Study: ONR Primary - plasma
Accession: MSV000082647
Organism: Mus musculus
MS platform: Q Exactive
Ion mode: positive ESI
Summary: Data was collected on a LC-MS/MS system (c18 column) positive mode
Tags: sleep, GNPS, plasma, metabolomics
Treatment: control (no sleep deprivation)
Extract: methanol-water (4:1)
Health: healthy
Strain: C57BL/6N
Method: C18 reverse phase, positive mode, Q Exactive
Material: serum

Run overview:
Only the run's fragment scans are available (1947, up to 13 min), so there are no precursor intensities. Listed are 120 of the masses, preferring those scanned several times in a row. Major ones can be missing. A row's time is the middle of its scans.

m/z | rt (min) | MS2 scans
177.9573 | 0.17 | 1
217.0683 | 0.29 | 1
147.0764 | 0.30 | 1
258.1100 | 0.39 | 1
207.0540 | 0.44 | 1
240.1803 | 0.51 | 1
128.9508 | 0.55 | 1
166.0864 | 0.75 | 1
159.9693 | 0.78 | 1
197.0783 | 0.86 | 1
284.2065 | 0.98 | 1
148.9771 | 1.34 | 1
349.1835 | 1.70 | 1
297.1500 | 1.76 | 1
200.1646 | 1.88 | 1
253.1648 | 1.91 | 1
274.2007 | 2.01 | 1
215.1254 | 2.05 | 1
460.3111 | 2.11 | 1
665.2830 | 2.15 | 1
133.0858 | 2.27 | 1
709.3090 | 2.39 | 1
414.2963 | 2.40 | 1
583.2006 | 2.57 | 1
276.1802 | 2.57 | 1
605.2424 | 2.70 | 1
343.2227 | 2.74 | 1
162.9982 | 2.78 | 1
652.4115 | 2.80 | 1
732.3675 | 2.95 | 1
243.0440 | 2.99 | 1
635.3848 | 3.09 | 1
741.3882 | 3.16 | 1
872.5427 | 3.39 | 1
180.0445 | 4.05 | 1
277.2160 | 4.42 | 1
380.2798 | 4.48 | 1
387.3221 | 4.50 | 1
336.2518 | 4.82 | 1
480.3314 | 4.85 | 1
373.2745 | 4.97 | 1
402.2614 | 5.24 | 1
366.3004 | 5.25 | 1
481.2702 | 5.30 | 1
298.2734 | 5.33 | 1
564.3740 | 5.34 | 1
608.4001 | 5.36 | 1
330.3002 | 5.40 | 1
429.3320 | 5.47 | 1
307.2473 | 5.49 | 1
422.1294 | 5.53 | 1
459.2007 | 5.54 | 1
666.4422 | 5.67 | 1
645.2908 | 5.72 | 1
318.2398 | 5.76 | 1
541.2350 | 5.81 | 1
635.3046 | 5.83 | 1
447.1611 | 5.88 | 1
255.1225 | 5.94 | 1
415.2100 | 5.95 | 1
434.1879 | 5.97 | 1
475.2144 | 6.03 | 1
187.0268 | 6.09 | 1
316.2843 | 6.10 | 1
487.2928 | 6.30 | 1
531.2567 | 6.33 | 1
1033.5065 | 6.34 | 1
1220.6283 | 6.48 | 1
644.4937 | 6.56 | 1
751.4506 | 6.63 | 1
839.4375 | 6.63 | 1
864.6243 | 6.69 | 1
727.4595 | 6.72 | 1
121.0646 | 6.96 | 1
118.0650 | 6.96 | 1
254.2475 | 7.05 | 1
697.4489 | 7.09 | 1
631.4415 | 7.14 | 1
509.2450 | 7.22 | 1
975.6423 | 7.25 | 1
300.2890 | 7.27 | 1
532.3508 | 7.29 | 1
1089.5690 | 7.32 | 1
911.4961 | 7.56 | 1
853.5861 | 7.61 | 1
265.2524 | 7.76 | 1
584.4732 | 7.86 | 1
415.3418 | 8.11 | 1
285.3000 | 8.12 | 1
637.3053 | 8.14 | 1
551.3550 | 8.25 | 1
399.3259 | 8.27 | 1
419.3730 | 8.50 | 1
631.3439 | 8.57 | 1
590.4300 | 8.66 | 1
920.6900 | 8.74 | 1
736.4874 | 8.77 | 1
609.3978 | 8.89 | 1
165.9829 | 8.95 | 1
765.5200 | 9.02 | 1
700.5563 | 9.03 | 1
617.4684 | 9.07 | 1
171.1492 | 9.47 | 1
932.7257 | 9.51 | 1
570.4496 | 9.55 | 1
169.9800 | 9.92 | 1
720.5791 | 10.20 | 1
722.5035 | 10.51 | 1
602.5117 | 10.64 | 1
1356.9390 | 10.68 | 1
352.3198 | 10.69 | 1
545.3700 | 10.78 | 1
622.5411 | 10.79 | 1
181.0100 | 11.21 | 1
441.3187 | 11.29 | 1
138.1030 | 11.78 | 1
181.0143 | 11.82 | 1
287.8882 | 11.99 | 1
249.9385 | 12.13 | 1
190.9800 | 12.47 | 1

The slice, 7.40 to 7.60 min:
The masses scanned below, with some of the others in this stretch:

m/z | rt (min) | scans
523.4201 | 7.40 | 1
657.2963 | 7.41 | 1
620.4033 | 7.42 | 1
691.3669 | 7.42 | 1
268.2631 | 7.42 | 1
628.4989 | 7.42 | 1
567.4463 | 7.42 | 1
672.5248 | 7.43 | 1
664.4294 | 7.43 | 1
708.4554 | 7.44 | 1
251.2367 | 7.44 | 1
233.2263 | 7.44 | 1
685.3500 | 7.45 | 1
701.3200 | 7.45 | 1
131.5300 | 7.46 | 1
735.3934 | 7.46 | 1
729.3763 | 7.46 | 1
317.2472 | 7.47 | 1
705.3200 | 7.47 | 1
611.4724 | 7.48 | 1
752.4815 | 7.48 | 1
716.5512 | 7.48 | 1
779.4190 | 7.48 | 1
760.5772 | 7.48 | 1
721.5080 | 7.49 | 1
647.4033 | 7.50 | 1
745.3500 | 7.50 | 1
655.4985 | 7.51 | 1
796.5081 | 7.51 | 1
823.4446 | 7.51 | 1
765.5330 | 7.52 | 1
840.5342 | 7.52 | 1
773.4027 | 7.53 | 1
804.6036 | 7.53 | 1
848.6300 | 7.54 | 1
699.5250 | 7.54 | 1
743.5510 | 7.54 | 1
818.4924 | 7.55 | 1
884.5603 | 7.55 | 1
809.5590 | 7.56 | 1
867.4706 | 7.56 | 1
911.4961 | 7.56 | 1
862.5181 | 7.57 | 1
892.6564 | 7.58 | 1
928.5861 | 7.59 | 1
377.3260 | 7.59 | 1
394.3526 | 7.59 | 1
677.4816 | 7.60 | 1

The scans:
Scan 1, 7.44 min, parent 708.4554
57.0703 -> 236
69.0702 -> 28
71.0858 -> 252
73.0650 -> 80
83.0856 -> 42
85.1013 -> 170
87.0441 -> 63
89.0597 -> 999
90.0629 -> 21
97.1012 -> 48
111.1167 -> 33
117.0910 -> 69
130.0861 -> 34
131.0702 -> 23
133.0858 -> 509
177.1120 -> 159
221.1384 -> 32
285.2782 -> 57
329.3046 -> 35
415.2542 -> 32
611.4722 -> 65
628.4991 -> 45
[M+NH4]+ of C32H66O13S; a weak lead is CCCCCCCCCCCCCCOCCOCCOCCOCCOCCOCCOCCOCCOCCOS(=O)(=O)O or something close to it. Confidence 0.53.

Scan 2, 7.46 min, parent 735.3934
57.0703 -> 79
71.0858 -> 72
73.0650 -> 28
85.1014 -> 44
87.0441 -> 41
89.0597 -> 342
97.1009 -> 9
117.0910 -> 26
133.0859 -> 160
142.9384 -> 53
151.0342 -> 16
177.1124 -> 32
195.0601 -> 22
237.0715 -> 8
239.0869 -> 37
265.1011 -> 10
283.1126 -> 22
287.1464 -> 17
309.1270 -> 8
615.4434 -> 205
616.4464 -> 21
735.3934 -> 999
Elutes with scan 1, and the two masses fit one molecule, C32H66O13S, as [M+NH4]+ there and [M+2Na-H]+ here. Going by this scan only: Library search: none. No formula scored well. Low-mass fragments fit 89.0597 C4H9O2+, 87.0441 C4H7O2+, 85.1014 C6H13+, 71.0858 C5H11+, 57.0703 C4H9+. Commonly read as 89.0597 (polyethylene glycol unit), though other structures fit.

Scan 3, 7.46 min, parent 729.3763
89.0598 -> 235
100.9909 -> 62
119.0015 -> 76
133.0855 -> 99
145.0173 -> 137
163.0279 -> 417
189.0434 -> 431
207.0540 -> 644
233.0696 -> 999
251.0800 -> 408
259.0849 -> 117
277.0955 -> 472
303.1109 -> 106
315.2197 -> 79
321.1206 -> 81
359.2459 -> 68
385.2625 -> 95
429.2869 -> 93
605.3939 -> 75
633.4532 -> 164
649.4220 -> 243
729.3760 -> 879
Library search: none. No formula scored well. Precursor loses SO3 to 649.4220. Low-mass fragments fit 89.0598 C4H9O2+. Commonly read as 89.0598 (polyethylene glycol unit), though other structures fit.

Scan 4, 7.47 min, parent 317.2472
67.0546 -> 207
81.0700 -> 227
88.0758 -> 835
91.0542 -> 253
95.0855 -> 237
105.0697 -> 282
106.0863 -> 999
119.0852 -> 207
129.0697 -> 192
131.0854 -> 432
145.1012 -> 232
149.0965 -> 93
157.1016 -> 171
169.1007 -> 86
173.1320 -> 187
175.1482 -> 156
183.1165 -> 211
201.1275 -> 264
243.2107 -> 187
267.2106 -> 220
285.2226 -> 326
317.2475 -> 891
Composition C21H33O2+; not identified further. Confidence 0.99.

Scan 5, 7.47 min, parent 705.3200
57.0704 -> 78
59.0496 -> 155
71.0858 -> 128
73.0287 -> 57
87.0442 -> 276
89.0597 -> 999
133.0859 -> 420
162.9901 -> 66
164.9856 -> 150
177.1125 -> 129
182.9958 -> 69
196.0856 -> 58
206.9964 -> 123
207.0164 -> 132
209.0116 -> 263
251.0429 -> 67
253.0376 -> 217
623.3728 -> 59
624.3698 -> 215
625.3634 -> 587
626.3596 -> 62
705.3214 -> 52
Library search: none. No formula scored well. Precursor loses SO3 to 625.3634. Low-mass fragments fit 89.0597 C4H9O2+, 87.0442 C4H7O2+, 71.0858 C5H11+, 59.0496 C3H7O+, 57.0704 C4H9+. Commonly read as 89.0597 (polyethylene glycol unit), though other structures fit.

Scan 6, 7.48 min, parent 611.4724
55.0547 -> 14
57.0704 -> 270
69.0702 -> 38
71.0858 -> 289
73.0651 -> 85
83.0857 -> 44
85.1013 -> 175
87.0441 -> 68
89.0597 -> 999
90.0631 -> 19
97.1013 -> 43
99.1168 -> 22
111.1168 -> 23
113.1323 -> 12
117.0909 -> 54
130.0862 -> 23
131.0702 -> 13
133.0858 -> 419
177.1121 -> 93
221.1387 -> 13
[M+H]+ of C32H66O10; a weak lead is CCCCCCCCCCCCCCOCCOCCOCCOCCOCCOCCOCCOCCOCCO or something close to it. Confidence 0.56. Class: Organooxygen compounds.

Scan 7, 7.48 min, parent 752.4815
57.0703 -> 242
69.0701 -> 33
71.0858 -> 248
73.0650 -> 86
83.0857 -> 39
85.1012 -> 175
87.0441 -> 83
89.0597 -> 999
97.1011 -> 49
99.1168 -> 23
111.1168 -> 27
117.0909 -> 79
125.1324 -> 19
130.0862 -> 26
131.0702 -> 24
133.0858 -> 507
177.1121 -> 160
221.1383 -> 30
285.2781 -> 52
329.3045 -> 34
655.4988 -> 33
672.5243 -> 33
[M+NH4]+ of C34H70O14S; a weak lead is CCCCCCCCCCCCCCOCCOCCOCCOCCOCCOCCOCCOCCOCCOCCOS(=O)(=O)O or something close to it. Confidence 0.64. Class: Organic sulfuric acids and derivatives.

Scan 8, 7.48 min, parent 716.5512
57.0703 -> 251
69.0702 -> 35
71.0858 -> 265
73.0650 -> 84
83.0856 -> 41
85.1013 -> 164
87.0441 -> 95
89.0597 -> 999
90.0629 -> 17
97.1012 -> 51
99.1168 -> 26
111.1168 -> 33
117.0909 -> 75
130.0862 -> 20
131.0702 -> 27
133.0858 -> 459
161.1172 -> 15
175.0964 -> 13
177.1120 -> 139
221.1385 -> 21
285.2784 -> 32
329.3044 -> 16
[M+NH4]+ of C36H74O12; a weak lead is CCCCCCCCCCCCCCOCCOCCOCCOCCOCCOCCOCCOCCOCCOCCOCCO or something close to it. Confidence 0.57.

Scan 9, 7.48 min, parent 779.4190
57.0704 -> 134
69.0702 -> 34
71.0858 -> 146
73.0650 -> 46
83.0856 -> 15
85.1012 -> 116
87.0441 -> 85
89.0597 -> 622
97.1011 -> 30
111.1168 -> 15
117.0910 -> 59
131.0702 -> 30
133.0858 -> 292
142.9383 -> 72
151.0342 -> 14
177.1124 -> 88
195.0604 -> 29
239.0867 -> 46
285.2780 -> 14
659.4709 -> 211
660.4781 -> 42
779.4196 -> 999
Appears at about the same time as scan 7, and the two masses fit one molecule, C34H70O14S, as [M+NH4]+ there and [M+2Na-H]+ here. Going by this scan only: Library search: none. No formula scored well. Low-mass fragments fit 89.0597 C4H9O2+, 87.0441 C4H7O2+, 85.1012 C6H13+, 71.0858 C5H11+, 57.0704 C4H9+. Commonly read as 89.0597 (polyethylene glycol unit), though other structures fit.

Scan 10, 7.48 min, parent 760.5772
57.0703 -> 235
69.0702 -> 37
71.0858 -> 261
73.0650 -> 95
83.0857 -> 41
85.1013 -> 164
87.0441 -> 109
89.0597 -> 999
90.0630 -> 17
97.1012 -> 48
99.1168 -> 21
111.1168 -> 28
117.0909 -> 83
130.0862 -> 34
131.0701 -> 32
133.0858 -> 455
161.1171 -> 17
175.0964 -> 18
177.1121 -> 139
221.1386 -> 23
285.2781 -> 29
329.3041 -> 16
[M+NH4]+ of C38H78O13; a weak lead is CCCCCCCCCCCCCCOCCOCCOCCOCCOCCOCCOCCOCCOCCOCCOCCOCCO or something close to it. Confidence 0.53.

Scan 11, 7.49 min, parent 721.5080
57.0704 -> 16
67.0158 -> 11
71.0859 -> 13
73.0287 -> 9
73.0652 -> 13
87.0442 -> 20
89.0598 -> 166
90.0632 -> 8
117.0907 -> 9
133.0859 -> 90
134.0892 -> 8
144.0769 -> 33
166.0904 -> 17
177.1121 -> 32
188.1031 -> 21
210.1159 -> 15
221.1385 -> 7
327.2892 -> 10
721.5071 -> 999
Elutes with scan 8, and the two masses fit one molecule, C36H74O12, as [M+NH4]+ there and [M+Na]+ here. [M+Na]+ of C36H74O12; a weak lead is CCCCCCCCCCCCCCOCCOCCOCCOCCOCCOCCOCCOCCOCCOCCOCCO or something close to it. This ion alone may not settle the call. Confidence 0.51.

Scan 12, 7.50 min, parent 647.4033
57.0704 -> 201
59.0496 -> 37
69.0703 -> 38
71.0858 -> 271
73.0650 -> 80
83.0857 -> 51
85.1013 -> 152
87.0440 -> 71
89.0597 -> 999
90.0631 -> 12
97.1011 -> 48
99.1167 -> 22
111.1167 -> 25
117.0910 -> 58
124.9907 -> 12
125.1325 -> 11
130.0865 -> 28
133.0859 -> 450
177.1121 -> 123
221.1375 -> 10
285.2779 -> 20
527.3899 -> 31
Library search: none. No formula scored well. Low-mass fragments fit 89.0597 C4H9O2+, 85.1013 C6H13+, 73.0650 C4H9O+, 71.0858 C5H11+, 57.0704 C4H9+. Commonly read as 89.0597 (polyethylene glycol unit), though other structures fit.

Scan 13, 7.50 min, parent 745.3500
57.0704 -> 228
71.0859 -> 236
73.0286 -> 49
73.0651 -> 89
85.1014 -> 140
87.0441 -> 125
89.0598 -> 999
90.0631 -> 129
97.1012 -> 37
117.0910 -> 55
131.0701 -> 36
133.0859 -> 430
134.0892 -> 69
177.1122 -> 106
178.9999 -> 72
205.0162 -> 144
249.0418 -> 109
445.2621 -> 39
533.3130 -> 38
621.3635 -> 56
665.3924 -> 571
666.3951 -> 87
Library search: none. No formula scored well. Precursor loses SO3 to 665.3924. Low-mass fragments fit 89.0598 C4H9O2+, 87.0441 C4H7O2+, 85.1014 C6H13+, 71.0859 C5H11+, 57.0704 C4H9+. Commonly read as 89.0598 (polyethylene glycol unit), though other structures fit.

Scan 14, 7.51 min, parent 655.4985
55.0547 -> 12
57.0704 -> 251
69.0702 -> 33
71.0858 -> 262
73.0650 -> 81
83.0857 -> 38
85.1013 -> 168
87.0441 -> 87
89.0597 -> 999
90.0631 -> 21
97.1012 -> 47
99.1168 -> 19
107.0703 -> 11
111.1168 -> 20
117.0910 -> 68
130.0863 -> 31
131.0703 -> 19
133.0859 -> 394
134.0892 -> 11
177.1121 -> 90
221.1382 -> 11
[M+H]+ of C34H70O11; a weak lead is CCCCCCCCCCCCCCOCCOCCOCCOCCOCCOCCOCCOCCOCCOCCO or something close to it. Confidence 0.68.

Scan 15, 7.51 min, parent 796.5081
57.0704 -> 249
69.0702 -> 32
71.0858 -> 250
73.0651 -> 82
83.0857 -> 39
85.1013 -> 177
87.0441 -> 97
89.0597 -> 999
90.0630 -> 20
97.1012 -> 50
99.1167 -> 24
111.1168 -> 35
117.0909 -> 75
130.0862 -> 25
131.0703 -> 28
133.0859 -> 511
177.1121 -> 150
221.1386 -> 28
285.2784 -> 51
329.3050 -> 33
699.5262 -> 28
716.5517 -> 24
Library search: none. No formula scored well. Low-mass fragments fit 89.0597 C4H9O2+, 87.0441 C4H7O2+, 85.1013 C6H13+, 71.0858 C5H11+, 57.0704 C4H9+. Commonly read as 89.0597 (polyethylene glycol unit), though other structures fit.

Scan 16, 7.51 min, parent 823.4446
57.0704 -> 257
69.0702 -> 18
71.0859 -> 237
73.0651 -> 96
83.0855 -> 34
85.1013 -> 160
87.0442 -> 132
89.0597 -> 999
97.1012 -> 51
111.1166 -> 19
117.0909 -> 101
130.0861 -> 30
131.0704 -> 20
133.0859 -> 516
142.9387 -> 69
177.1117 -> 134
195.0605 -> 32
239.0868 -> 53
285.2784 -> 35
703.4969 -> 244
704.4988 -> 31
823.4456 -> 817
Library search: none. No formula scored well. Low-mass fragments fit 89.0597 C4H9O2+, 87.0442 C4H7O2+, 85.1013 C6H13+, 71.0859 C5H11+, 57.0704 C4H9+. Commonly read as 89.0597 (polyethylene glycol unit), though other structures fit.

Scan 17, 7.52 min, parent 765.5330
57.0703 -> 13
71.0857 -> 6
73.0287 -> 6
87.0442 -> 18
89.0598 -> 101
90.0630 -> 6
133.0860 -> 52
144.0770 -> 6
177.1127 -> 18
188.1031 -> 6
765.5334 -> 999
Comes out with scan 10, and together they fit one molecule, C38H78O13, as [M+NH4]+ there and [M+Na]+ here. That would make the ion C38H78NaO13+.

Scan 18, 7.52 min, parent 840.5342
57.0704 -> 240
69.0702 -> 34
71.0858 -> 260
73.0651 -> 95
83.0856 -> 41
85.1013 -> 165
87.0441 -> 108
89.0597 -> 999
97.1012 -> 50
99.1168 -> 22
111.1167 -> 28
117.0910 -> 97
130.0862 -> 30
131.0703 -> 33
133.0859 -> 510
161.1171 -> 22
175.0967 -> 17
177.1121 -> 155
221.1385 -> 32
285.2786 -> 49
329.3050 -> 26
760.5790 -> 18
[M+NH4]+ of C38H78O16S; a weak lead is CCCCCCCCCCCCCCOCCOCCOCCOCCOCCOCCOCCOCCOCCOCCOCCOCCOS(=O)(=O)O or something close to it. Confidence 0.61.

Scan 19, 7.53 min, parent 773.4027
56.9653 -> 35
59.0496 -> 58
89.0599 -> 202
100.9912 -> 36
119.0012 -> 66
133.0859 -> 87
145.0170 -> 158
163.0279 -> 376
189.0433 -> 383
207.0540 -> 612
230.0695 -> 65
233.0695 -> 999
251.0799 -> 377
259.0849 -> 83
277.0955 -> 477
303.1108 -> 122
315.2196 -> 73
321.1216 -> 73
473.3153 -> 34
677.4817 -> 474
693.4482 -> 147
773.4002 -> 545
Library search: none. No formula scored well. Precursor loses SO3 to 693.4482. Low-mass fragments fit 89.0599 C4H9O2+, 59.0496 C3H7O+. Commonly read as 89.0599 (polyethylene glycol unit), though other structures fit.

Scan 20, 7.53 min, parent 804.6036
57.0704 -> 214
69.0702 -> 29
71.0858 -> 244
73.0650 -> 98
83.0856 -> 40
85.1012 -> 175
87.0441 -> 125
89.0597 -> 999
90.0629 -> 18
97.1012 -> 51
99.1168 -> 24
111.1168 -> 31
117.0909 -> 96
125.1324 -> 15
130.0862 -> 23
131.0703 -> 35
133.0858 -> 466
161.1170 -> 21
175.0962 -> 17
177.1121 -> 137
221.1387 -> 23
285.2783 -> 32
[M+NH4]+ of C40H82O14; a weak lead is CCCCCCCCCCCCCCOCCOCCOCCOCCOCCOCCOCCOCCOCCOCCOCCOCCOCCO or something close to it. Confidence 0.52.

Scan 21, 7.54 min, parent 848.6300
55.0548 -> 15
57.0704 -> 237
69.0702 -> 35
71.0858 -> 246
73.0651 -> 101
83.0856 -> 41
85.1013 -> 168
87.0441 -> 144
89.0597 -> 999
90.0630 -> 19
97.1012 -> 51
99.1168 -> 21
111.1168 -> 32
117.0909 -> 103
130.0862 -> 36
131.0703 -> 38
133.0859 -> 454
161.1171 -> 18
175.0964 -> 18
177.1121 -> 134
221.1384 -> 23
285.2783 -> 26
Likely formula C42H86O15 ([M+NH4]+, ion C42H90NO15+). Confidence 0.96.

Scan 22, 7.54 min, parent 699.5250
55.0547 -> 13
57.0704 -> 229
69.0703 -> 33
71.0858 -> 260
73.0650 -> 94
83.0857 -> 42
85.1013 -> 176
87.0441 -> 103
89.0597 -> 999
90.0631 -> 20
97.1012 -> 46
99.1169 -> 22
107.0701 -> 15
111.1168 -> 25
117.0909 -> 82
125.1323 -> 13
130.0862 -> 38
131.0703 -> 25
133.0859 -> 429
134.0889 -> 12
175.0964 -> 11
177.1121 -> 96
Appears at about the same time as scan 8, and together they fit one molecule, C36H74O12, as [M+NH4]+ there and [M+H]+ here. [M+H]+ of C36H74O12; a weak lead is CCCCCCCCCCCCCCOCCOCCOCCOCCOCCOCCOCCOCCOCCOCCOCCO or something close to it. Confidence 0.54. Class: Organooxygen compounds.

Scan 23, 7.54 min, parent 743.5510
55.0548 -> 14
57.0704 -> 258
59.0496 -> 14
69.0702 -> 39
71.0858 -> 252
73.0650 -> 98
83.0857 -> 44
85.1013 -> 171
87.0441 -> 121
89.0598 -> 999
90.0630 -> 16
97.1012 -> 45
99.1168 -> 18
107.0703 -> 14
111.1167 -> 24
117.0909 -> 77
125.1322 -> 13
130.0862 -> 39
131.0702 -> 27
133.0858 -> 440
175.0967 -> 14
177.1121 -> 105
Elutes with scan 10, and the two masses fit one molecule, C38H78O13, as [M+NH4]+ there and [M+H]+ here. That would make the ion C38H79O13+.

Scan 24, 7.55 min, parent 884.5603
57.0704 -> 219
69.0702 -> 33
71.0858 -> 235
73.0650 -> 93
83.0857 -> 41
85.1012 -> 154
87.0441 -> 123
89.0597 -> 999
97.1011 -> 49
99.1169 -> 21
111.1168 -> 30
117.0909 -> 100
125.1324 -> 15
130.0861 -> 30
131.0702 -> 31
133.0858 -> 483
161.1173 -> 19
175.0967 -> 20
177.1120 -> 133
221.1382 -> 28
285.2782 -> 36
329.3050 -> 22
[M+NH4]+ of C40H82O17S; a weak lead is CCCCCCCCCCCCCCOCCOCCOCCOCCOCCOCCOCCOCCOCCOCCOCCOCCOCCOS(=O)(=O)O or something close to it. Confidence 0.62.

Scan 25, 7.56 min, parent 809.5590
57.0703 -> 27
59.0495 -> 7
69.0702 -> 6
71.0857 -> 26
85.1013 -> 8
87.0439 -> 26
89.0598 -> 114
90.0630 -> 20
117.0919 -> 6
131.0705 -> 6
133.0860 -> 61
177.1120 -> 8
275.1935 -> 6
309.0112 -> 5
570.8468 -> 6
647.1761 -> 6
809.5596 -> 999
Appears at about the same time as scan 20, and together they fit one molecule, C40H82O14, as [M+NH4]+ there and [M+Na]+ here. The ion is then C40H82NaO14+.

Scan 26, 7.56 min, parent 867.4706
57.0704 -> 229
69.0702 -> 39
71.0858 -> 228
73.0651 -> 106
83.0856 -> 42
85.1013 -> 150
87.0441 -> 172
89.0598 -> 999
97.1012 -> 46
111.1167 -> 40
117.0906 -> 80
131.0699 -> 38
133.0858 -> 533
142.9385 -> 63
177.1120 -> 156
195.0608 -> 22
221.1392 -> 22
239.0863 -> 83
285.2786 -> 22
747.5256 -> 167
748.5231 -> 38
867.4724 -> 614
Elutes with scan 18, and the two masses fit one molecule, C38H78O16S, as [M+NH4]+ there and [M+2Na-H]+ here. From this scan alone: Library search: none. No formula scored well. Low-mass fragments fit 89.0598 C4H9O2+, 87.0441 C4H7O2+, 85.1013 C6H13+, 71.0858 C5H11+, 57.0704 C4H9+. Commonly read as 89.0598 (polyethylene glycol unit), though other structures fit.

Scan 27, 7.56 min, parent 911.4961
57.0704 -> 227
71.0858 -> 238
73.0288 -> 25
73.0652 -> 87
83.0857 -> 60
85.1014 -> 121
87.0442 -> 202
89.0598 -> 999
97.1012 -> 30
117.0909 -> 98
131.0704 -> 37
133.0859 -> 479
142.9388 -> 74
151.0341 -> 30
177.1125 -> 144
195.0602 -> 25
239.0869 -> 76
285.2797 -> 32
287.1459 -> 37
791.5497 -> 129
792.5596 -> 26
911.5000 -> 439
Elutes with scan 24, and the two masses fit one molecule, C40H82O17S, as [M+NH4]+ there and [M+2Na-H]+ here. Going by this scan only: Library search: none. No formula scored well. Low-mass fragments fit 89.0598 C4H9O2+, 87.0442 C4H7O2+, 85.1014 C6H13+, 71.0858 C5H11+, 57.0704 C4H9+. Commonly read as 89.0598 (polyethylene glycol unit), though other structures fit.

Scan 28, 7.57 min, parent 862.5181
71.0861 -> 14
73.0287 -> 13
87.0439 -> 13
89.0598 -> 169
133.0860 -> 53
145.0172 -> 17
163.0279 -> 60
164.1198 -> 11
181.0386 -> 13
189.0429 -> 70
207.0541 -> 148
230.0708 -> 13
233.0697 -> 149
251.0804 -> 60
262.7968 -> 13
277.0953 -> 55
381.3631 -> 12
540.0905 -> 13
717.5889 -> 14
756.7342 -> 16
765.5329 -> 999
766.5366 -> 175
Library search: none. No formula scored well. Low-mass fragments fit 89.0598 C4H9O2+. Commonly read as 89.0598 (polyethylene glycol unit), though other structures fit.

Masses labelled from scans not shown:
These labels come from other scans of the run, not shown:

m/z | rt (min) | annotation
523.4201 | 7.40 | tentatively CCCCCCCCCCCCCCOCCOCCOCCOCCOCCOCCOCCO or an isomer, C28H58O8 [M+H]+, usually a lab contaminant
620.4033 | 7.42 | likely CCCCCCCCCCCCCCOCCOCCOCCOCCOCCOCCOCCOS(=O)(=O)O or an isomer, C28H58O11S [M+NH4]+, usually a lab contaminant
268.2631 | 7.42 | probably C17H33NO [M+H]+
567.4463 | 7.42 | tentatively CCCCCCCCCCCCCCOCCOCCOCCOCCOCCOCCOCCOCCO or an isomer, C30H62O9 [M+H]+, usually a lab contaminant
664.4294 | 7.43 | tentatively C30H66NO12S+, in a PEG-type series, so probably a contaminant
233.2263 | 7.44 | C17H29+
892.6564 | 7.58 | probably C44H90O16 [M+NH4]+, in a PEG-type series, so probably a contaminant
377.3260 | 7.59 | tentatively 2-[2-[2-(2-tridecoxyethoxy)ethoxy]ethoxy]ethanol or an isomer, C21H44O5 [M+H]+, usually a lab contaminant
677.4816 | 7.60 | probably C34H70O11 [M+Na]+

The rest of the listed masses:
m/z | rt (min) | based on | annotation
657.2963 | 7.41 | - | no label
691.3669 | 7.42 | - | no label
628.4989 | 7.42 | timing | probably [M+NH4]+ of the molecule that gives 611.4724 (tentatively CCCCCCCCCCCCCCOCCOCCOCCOCCOCCOCCOCCOCCOCCO or an isomer), usually a lab contaminant
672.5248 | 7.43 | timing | probably [M+NH4]+ of the molecule that gives 655.4985 (C34H70O11), usually a lab contaminant
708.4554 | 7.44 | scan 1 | tentatively CCCCCCCCCCCCCCOCCOCCOCCOCCOCCOCCOCCOCCOCCOS(=O)(=O)O or an isomer, C32H66O13S [M+NH4]+, usually a lab contaminant
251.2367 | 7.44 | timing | probably [M+H-NH3]+ of the molecule that gives 268.2631 (C17H33NO)
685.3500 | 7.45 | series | likely a PEG-type polymer or detergent, in a series with steps of C2H4O
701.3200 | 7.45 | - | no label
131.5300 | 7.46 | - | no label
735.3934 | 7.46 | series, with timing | probably [M+2Na-H]+ of the molecule that gives 708.4554 (C32H66O13S), usually a lab contaminant
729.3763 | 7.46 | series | likely a PEG-type polymer or detergent, in a series with steps of C2H4O
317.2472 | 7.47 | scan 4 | C21H33O2+
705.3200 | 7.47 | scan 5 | no label
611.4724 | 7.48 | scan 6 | tentatively CCCCCCCCCCCCCCOCCOCCOCCOCCOCCOCCOCCOCCOCCO or an isomer, C32H66O10 [M+H]+, usually a lab contaminant
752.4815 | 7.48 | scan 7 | tentatively CCCCCCCCCCCCCCOCCOCCOCCOCCOCCOCCOCCOCCOCCOCCOS(=O)(=O)O or an isomer, C34H70O14S [M+NH4]+, usually a lab contaminant
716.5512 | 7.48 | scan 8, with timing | probably [M+NH4]+ of the molecule that gives 699.5250 (C36H74O12), usually a lab contaminant
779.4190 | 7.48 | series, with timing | probably [M+2Na-H]+ of the molecule that gives 752.4815 (C34H70O14S), usually a lab contaminant
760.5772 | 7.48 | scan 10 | tentatively CCCCCCCCCCCCCCOCCOCCOCCOCCOCCOCCOCCOCCOCCOCCOCCOCCO or an isomer, C38H78O13 [M+NH4]+, usually a lab contaminant
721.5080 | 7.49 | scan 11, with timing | probably [M+Na]+ of the molecule that gives 699.5250 (C36H74O12), usually a lab contaminant
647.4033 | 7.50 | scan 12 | no label
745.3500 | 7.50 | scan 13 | no label
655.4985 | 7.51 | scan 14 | tentatively CCCCCCCCCCCCCCOCCOCCOCCOCCOCCOCCOCCOCCOCCOCCO or an isomer, C34H70O11 [M+H]+, usually a lab contaminant
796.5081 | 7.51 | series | likely a PEG-type polymer or detergent, in a series with steps of C2H4O
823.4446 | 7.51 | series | likely a PEG-type polymer or detergent, in a series with steps of C2H4O
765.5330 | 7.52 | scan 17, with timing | probably [M+Na]+ of the molecule that gives 760.5772 (C38H78O13), usually a lab contaminant
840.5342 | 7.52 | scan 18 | tentatively CCCCCCCCCCCCCCOCCOCCOCCOCCOCCOCCOCCOCCOCCOCCOCCOCCOS(=O)(=O)O or an isomer, C38H78O16S [M+NH4]+, usually a lab contaminant
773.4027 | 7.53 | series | likely a PEG-type polymer or detergent, in a series with steps of C2H4O
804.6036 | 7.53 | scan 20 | tentatively CCCCCCCCCCCCCCOCCOCCOCCOCCOCCOCCOCCOCCOCCOCCOCCOCCOCCO or an isomer, C40H82O14 [M+NH4]+, usually a lab contaminant
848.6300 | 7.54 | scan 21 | probably C42H86O15 [M+NH4]+, in a PEG-type series, so probably a contaminant
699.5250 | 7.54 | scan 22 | tentatively CCCCCCCCCCCCCCOCCOCCOCCOCCOCCOCCOCCOCCOCCOCCOCCO or an isomer, C36H74O12 [M+H]+, usually a lab contaminant
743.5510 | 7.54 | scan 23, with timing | probably [M+H]+ of the molecule that gives 760.5772 (C38H78O13), usually a lab contaminant
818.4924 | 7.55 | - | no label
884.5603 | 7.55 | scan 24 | tentatively CCCCCCCCCCCCCCOCCOCCOCCOCCOCCOCCOCCOCCOCCOCCOCCOCCOCCOS(=O)(=O)O or an isomer, C40H82O17S [M+NH4]+, usually a lab contaminant
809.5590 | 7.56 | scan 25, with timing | probably [M+Na]+ of the molecule that gives 804.6036 (C40H82O14), usually a lab contaminant
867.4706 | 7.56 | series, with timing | probably [M+2Na-H]+ of the molecule that gives 840.5342 (C38H78O16S), usually a lab contaminant
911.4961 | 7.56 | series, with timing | probably [M+2Na-H]+ of the molecule that gives 884.5603 (C40H82O17S), usually a lab contaminant
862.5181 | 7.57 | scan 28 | no label
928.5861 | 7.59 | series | likely a PEG-type polymer or detergent, in a series with steps of C2H4O
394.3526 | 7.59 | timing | probably [M+NH4]+ of the molecule that gives 377.3260 (C21H44O5), usually a lab contaminant

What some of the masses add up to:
- At 7.42 min, 2 masses probably come from one molecule, C17H33NO: 268.2631 [M+H]+ and 251.2367 [M+H-NH3]+.
- At 7.44 min, 2 masses probably come from one molecule, tentatively CCCCCCCCCCCCCCOCCOCCOCCOCCOCCOCCOCCOCCOCCOS(=O)(=O)O or an isomer (C32H66O13S), usually a lab contaminant: 708.4554 [M+NH4]+ and 735.3934 [M+2Na-H]+.
- At 7.48 min, 2 masses probably come from one molecule, tentatively CCCCCCCCCCCCCCOCCOCCOCCOCCOCCOCCOCCOCCOCCO or an isomer (C32H66O10), usually a lab contaminant: 611.4724 [M+H]+ and 628.4989 [M+NH4]+.
- At 7.48 min, 2 masses probably come from one molecule, tentatively CCCCCCCCCCCCCCOCCOCCOCCOCCOCCOCCOCCOCCOCCOCCOS(=O)(=O)O or an isomer (C34H70O14S), usually a lab contaminant: 752.4815 [M+NH4]+ and 779.4190 [M+2Na-H]+.
- At 7.48 min, 3 masses probably come from one molecule, tentatively CCCCCCCCCCCCCCOCCOCCOCCOCCOCCOCCOCCOCCOCCOCCOCCOCCO or an isomer (C38H78O13), usually a lab contaminant: 760.5772 [M+NH4]+, 743.5510 [M+H]+ and 765.5330 [M+Na]+.
- At 7.51 min, 2 masses probably come from one molecule, tentatively CCCCCCCCCCCCCCOCCOCCOCCOCCOCCOCCOCCOCCOCCOCCO or an isomer (C34H70O11), usually a lab contaminant: 655.4985 [M+H]+ and 672.5248 [M+NH4]+.
- At 7.52 min, 2 masses probably come from one molecule, tentatively CCCCCCCCCCCCCCOCCOCCOCCOCCOCCOCCOCCOCCOCCOCCOCCOCCOS(=O)(=O)O or an isomer (C38H78O16S), usually a lab contaminant: 840.5342 [M+NH4]+ and 867.4706 [M+2Na-H]+.
- At 7.53 min, 2 masses probably come from one molecule, tentatively CCCCCCCCCCCCCCOCCOCCOCCOCCOCCOCCOCCOCCOCCOCCOCCOCCOCCO or an isomer (C40H82O14), usually a lab contaminant: 804.6036 [M+NH4]+ and 809.5590 [M+Na]+.
- At 7.54 min, 3 masses probably come from one molecule, tentatively CCCCCCCCCCCCCCOCCOCCOCCOCCOCCOCCOCCOCCOCCOCCOCCO or an isomer (C36H74O12), usually a lab contaminant: 699.5250 [M+H]+, 721.5080 [M+Na]+ and 716.5512 [M+NH4]+.
- At 7.55 min, 2 masses probably come from one molecule, tentatively CCCCCCCCCCCCCCOCCOCCOCCOCCOCCOCCOCCOCCOCCOCCOCCOCCOCCOS(=O)(=O)O or an isomer (C40H82O17S), usually a lab contaminant: 884.5603 [M+NH4]+ and 911.4961 [M+2Na-H]+.
- At 7.59 min, 2 masses probably come from one molecule, tentatively 2-[2-[2-(2-tridecoxyethoxy)ethoxy]ethoxy]ethanol or an isomer (C21H44O5), usually a lab contaminant: 377.3260 [M+H]+ and 394.3526 [M+NH4]+.